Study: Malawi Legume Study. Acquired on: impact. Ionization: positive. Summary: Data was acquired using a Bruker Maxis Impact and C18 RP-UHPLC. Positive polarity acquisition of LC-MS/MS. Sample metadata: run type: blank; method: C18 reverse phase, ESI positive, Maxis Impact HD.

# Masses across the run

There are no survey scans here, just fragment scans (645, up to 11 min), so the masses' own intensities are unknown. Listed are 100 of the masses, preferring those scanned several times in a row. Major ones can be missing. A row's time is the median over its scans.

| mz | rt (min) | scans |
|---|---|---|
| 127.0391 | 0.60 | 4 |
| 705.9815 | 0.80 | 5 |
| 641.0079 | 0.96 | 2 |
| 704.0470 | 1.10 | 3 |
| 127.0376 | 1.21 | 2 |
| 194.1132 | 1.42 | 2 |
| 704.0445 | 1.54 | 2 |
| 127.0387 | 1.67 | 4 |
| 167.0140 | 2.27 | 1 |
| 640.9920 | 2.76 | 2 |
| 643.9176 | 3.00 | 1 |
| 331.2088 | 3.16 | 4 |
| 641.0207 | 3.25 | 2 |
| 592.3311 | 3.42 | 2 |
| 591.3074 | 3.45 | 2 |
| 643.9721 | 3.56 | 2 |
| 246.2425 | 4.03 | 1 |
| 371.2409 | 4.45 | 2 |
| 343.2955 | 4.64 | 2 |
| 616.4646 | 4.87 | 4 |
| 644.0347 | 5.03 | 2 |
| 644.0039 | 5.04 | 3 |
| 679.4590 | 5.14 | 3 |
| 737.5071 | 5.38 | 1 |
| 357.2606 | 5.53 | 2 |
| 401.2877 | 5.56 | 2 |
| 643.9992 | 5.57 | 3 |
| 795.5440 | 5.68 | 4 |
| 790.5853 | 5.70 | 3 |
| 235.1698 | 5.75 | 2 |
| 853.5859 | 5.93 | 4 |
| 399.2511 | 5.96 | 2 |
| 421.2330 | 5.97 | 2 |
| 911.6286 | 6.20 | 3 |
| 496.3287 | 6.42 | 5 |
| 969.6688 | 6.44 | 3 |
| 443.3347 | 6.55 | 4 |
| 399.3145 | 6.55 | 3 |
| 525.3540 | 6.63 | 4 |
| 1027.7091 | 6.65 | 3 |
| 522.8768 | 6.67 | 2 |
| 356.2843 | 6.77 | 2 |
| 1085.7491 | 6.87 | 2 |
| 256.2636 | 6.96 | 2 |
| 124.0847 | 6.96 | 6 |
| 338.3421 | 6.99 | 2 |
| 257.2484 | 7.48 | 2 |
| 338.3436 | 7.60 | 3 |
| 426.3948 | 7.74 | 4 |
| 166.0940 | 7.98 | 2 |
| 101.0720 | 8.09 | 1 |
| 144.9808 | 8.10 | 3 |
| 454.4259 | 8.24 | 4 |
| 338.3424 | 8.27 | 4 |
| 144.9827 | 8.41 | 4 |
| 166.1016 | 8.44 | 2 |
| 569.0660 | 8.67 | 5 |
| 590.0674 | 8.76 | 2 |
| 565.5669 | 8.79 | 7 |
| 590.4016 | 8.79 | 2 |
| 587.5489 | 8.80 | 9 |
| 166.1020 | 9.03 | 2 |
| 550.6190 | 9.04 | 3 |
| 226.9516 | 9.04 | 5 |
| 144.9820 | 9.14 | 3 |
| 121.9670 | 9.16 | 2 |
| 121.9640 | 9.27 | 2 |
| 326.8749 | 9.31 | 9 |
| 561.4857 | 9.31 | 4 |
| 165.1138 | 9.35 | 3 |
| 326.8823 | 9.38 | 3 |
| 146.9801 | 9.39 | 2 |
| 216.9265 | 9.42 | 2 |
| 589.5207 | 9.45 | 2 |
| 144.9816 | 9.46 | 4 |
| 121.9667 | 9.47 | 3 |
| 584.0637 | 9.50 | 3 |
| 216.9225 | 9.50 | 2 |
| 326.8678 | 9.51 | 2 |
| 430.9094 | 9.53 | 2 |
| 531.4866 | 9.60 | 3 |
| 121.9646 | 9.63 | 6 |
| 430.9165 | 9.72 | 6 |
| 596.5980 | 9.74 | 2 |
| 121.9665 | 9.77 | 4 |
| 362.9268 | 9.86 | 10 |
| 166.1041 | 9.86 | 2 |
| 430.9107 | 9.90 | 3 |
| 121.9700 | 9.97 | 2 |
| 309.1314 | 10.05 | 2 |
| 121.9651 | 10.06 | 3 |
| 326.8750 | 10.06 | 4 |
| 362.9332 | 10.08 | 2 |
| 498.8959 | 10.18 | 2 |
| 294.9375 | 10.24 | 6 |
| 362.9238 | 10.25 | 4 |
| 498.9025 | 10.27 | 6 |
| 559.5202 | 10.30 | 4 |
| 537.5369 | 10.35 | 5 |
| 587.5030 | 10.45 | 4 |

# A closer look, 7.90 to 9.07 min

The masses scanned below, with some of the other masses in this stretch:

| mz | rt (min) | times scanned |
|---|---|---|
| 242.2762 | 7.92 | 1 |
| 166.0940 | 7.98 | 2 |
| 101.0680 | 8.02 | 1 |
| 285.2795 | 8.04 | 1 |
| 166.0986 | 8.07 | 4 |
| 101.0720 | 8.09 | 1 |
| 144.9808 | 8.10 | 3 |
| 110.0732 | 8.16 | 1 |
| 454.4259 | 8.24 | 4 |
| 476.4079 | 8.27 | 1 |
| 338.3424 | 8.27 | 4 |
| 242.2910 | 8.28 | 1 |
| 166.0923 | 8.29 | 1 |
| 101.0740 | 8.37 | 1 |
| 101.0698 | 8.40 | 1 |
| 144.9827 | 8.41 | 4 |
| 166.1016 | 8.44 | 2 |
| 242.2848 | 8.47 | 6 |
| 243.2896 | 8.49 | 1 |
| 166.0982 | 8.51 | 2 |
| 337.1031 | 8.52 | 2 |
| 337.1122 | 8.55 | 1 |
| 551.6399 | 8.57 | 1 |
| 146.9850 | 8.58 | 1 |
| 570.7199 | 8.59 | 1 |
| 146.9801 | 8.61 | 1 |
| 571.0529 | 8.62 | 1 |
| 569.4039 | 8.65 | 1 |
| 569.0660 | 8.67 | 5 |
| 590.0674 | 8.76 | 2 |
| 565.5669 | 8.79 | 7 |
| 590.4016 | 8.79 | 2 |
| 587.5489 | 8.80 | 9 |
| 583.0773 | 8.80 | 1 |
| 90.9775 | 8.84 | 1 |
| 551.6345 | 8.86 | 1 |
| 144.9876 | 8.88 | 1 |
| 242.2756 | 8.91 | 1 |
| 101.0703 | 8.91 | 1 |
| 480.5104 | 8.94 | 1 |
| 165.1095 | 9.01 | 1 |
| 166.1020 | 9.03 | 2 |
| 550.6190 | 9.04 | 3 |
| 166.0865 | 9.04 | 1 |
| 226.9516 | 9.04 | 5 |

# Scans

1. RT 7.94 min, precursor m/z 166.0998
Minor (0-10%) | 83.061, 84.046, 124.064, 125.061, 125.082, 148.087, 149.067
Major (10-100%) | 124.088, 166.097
C8H12N3O+; most likely C8H11N3O as [M+H]+. No structure assigned. Estimated probability 0.82.
Ranked candidates for C8H11N3O [M+H]+: N-(2,4-diaminophenyl)acetamide, CC(=O)Nc1ccc(N)cc1N, p=0.06; CC(=O)Nc1ccc(C)c(N)n1 (in silico), p=0.05; CC(=O)Nc1nc(N)ccc1C (in silico), p=0.04; CC(=O)Nc1cc(C)cc(N)n1 (in silico), p=0.04; not listed, p=0.81
Peak formulas, by exact mass: 83.061: C4H7N2+ (C4H5NO lost); 84.046: C4H6NO+ (C4H6N2 lost); 124.088: C6H10N3+ (C2H2O lost); 148.087: C8H10N3+ (H2O lost); 166.097: C8H12N3O+ (precursor)

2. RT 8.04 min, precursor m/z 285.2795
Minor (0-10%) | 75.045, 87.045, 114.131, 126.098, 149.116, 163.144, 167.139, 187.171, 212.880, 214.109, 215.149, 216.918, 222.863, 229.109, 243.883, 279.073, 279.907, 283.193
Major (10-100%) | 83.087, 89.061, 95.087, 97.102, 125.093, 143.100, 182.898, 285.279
C18H37O2+; most likely C18H36O2 as [M+H]+. No structure assigned.

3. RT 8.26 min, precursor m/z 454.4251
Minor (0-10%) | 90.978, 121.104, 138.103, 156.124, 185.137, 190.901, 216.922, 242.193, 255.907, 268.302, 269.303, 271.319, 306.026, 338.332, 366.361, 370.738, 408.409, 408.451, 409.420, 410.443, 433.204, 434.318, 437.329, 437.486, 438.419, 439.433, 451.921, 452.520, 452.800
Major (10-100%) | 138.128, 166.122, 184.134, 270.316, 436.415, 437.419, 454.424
The ion is C28H56NO3+. A better scan would help confirm this. Estimated probability 0.96.
Peak formulas, by exact mass: 138.128: C9H16N+; 166.122: C10H16NO+; 184.134: C10H18NO2+; 270.316: C18H40N+; 436.415: C28H54NO2+ (H2O lost); 454.424: C28H56NO3+ (precursor)

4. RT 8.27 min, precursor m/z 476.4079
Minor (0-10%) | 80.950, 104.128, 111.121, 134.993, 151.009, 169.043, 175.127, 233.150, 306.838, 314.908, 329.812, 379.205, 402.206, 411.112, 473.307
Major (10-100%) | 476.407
The ion is C28H55NNaO3+. This ion alone may not settle the call.

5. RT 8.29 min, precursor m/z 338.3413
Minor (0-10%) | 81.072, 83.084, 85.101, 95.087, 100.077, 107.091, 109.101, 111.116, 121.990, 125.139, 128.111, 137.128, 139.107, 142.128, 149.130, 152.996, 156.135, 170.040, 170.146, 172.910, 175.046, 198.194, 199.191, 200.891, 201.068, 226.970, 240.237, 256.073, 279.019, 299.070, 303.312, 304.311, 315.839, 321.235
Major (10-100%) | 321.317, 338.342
The ion is C22H44NO+.

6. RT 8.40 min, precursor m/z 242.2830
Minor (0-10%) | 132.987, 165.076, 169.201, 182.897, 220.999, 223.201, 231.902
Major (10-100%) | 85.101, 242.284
Ion formula probably C16H36N+.

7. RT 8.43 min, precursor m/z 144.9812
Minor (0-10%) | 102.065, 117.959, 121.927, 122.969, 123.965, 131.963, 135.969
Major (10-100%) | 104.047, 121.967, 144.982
Reads as inorganic or metal-containing ion. Estimated probability 0.80.

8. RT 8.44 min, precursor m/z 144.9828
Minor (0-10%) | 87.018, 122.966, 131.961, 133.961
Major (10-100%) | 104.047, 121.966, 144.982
Ion formula probably C5H2N2NaS+. A better scan would help confirm this. Much of the strong signal is not assigned to this ion.

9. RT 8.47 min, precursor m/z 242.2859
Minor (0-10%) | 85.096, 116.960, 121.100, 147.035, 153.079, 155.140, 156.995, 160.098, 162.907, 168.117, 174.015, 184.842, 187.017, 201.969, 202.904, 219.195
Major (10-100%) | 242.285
Ion formula probably C16H36N+. A better scan would help confirm this.

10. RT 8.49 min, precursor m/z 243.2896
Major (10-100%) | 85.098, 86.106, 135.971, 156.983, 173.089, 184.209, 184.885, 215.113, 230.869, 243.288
Ion formula probably C16H36N+. The selected precursor is its M+1 isotope peak.

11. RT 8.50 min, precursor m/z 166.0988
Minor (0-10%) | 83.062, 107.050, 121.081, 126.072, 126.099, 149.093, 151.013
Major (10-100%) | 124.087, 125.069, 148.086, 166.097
Neutral losses: C2H2O to 124.087. Candidate ion formulas, none certain: C8H12N3O+ 0.52. Top candidate: [M+H]+ of C8H11N3O. Under C8H12N3O+: assigned product ions: 148.086 C8H10N3+, 124.087 C6H10N3+, 107.050 C7H7O+. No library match.

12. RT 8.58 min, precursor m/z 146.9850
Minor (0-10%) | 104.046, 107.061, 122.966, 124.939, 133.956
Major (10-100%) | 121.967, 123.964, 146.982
Reads as inorganic or metal-containing ion. Estimated probability 0.80.

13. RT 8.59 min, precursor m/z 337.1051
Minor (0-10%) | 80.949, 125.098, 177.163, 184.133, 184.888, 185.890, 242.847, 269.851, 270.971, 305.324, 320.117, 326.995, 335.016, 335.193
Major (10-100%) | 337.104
Ion formula probably C18H18NaO5+. A better scan would help confirm this.

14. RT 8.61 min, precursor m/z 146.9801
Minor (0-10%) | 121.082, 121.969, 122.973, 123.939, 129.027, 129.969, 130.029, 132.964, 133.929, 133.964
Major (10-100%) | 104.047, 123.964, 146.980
Reads as inorganic or metal-containing ion. Estimated probability 0.80.

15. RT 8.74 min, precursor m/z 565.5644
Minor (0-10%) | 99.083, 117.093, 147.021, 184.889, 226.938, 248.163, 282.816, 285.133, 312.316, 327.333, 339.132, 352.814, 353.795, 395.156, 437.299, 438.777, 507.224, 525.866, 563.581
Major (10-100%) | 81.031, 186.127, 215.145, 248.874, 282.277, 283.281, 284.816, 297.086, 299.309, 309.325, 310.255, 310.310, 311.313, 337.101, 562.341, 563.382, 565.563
The ion is C36H73N2O2+. A better scan would help confirm this.

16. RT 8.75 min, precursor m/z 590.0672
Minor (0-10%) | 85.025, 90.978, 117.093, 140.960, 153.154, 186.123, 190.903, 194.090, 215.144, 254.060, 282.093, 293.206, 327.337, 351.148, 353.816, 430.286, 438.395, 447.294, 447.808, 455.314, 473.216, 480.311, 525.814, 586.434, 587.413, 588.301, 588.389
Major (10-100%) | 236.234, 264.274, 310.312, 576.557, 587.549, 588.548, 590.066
Reads as inorganic or metal-containing ion. A better scan would help confirm this. Estimated probability 0.78.

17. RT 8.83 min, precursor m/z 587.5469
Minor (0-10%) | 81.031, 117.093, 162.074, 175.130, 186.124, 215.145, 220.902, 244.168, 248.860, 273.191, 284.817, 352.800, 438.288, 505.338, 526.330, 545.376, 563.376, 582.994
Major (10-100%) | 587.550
Ion formula probably C36H72N2NaO2+. This ion alone may not settle the call.

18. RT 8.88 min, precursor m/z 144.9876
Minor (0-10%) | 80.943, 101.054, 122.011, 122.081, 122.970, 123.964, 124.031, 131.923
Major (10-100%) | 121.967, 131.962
Reads as inorganic or metal-containing ion. Estimated probability 0.80.

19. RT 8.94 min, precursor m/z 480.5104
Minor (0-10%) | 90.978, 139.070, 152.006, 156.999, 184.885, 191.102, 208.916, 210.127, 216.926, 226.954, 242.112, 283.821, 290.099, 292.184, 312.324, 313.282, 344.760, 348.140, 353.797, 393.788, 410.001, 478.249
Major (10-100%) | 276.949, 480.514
Ion formula probably C32H66NO+. A better scan would help confirm this.

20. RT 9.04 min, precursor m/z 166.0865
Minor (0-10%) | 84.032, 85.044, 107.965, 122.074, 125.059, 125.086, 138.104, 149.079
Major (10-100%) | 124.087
Candidate ion formulas, none certain: C9H12NO2+ 0.61. Top candidate: [M+H]+ of C9H11NO2. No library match.

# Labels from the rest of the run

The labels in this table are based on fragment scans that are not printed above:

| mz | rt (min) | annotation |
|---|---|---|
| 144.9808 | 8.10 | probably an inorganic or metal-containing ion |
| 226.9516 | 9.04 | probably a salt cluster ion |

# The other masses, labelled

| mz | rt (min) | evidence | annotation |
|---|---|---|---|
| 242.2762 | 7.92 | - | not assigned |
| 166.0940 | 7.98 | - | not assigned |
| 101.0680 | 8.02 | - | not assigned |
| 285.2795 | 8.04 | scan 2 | probably C18H36O2 [M+H]+ |
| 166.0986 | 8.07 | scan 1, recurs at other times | probably C8H11N3O [M+H]+ (perhaps background, or a peak's tail) |
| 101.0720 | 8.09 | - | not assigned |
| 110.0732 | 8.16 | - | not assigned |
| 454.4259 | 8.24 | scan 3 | probably C28H56NO3+ |
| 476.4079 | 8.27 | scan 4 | probably C28H55NNaO3+ |
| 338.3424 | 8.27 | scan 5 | probably C22H44NO+ |
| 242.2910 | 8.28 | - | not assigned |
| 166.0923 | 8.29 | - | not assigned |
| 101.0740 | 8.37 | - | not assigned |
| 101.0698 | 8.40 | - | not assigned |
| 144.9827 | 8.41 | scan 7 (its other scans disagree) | probably an inorganic or metal-containing ion |
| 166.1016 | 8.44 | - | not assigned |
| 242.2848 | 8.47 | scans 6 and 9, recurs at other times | tentatively C16H36N+ (perhaps background, or a peak's tail) |
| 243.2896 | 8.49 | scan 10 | perhaps an isotope peak of C16H36N+ |
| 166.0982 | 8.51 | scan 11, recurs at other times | not assigned (perhaps background, or a peak's tail) |
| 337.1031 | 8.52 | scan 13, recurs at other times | tentatively C18H18NaO5+ (perhaps background, or a peak's tail) |
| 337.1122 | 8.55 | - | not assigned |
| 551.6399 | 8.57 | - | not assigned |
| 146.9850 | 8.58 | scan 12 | probably an inorganic or metal-containing ion |
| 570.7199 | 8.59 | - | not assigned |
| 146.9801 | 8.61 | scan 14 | probably an inorganic or metal-containing ion |
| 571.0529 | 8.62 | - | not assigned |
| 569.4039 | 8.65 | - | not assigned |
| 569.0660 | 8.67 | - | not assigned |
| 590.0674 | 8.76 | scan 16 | probably an inorganic or metal-containing ion |
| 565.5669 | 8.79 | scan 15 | probably C36H73N2O2+ |
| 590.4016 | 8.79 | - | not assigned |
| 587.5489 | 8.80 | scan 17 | tentatively C36H72N2NaO2+ |
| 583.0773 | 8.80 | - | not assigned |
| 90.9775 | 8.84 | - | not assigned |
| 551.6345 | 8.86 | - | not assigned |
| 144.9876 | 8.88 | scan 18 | probably an inorganic or metal-containing ion |
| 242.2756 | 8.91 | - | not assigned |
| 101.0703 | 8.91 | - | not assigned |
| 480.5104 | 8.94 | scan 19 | tentatively C32H66NO+ |
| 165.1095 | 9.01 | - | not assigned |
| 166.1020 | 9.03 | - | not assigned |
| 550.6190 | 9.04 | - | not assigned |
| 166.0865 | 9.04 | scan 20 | not assigned |